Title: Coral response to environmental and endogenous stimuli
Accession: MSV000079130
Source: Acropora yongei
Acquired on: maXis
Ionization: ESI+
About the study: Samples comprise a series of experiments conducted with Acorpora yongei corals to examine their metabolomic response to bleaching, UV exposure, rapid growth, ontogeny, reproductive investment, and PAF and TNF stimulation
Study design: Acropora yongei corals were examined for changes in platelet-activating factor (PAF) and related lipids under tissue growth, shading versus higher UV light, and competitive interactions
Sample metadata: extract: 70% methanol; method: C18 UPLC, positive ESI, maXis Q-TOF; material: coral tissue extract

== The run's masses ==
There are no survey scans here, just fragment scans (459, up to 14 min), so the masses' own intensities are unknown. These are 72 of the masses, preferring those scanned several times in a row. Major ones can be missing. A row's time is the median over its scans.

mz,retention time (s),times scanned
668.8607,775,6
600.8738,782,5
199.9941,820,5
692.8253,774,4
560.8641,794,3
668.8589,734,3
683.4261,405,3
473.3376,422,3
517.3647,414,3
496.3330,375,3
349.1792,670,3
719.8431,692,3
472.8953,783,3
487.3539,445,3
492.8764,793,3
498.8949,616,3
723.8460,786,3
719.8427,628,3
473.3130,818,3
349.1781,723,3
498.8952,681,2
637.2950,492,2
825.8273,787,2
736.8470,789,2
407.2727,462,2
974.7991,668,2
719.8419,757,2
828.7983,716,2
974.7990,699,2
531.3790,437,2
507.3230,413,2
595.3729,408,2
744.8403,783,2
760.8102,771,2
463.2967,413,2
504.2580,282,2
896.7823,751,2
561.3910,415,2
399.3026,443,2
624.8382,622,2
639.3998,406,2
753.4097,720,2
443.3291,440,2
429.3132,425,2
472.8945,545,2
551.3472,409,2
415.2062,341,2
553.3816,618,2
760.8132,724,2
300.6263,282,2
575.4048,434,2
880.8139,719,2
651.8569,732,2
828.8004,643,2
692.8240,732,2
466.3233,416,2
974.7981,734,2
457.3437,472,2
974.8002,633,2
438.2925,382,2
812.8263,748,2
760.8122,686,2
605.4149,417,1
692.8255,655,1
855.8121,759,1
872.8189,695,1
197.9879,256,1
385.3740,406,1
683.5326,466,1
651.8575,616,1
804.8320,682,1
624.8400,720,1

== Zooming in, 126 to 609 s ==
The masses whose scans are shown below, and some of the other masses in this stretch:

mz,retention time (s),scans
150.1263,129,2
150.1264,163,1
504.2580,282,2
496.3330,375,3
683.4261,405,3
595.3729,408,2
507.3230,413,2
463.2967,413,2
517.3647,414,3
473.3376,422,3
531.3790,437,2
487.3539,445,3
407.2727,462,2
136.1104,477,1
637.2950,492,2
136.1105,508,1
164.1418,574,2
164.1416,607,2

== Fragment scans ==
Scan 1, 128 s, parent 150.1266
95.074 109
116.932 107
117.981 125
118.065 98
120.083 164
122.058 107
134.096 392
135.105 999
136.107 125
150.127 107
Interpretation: Ion formula C10H16N+; adduct and structure open. Likely class: Pyridines and derivatives.
Assigned peaks:
  150.127 C10H16N+ (precursor)
  134.096 C9H12N+ (CH4 lost)

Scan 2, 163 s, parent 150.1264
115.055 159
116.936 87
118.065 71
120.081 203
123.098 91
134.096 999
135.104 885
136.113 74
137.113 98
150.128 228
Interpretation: Ion formula C10H16N+; adduct and structure open.
Assigned peaks:
  150.128 C10H16N+ (precursor)
  136.113 C9H14N+ (CH2 lost)
  134.096 C9H12N+ (CH4 lost)
  120.081 C8H10N+ (C2H6 lost)

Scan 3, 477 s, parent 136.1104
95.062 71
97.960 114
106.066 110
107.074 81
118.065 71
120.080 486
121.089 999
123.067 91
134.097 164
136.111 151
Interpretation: Ion formula C9H14N+; adduct and structure open.
Assigned peaks:
  136.111 C9H14N+ (precursor)
  120.080 C8H10N+ (CH4 lost)
  106.066 C7H8N+ (C2H6 lost)

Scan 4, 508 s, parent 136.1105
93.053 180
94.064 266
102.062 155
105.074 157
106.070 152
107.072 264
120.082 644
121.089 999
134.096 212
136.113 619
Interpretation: Ion formula C9H14N+; adduct and structure open. Likely class: Pyridines and derivatives.
Assigned peaks:
  136.113 C9H14N+ (precursor)
  120.082 C8H10N+ (CH4 lost)
  94.064 C6H8N+ (C3H6 lost)

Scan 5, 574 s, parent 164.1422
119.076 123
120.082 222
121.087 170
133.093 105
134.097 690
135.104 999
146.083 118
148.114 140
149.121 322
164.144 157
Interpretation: Ion C11H18N+, likely [M+H]+ of C11H17N; structure open. Likely class: Pyridines and derivatives.
Assigned peaks:
  164.144 C11H18N+ (precursor)
  134.097 C9H12N+ (C2H6 lost)
  120.082 C8H10N+ (C3H8 lost)

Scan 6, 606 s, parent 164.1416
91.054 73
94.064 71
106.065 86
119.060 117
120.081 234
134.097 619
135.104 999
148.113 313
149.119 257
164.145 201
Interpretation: Ion C11H18N+, likely [M+H]+ of C11H17N; structure open. Likely class: Pyridines and derivatives.
Assigned peaks:
  148.113 C10H14N+ (CH4 lost)
  134.097 C9H12N+ (C2H6 lost)
  120.081 C8H10N+ (C3H8 lost)
  106.065 C7H8N+ (C4H10 lost)
  94.064 C6H8N+ (C5H10 lost)
  91.054 C7H7+ (C4H11N lost)

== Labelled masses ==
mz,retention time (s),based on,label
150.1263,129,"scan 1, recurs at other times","C10H16N+ (perhaps background, or a peak's tail)"
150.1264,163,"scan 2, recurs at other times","C10H16N+ (perhaps background, or a peak's tail)"
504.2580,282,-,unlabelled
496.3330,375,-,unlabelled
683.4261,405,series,"probably an ethoxylated polymer, one of a series with steps of C2H4O"
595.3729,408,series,"probably an ethoxylated polymer, one of a series with steps of C2H4O"
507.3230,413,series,"probably an ethoxylated polymer, one of a series with steps of C2H4O"
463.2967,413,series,"probably an ethoxylated polymer, one of a series with steps of C2H4O"
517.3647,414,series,"probably an ethoxylated polymer, one of a series with steps of C2H4O"
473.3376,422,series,"probably an ethoxylated polymer, one of a series with steps of C2H4O"
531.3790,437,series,"probably an ethoxylated polymer, one of a series with steps of C2H4O"
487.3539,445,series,"probably an ethoxylated polymer, one of a series with steps of C2H4O"
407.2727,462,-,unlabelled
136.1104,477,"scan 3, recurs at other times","C9H14N+ (perhaps background, or a peak's tail)"
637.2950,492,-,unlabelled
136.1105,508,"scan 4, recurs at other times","C9H14N+ (perhaps background, or a peak's tail)"
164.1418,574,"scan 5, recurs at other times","probably C11H17N [M+H]+ (perhaps background, or a peak's tail)"
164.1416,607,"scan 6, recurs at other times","probably C11H17N [M+H]+ (perhaps background, or a peak's tail)"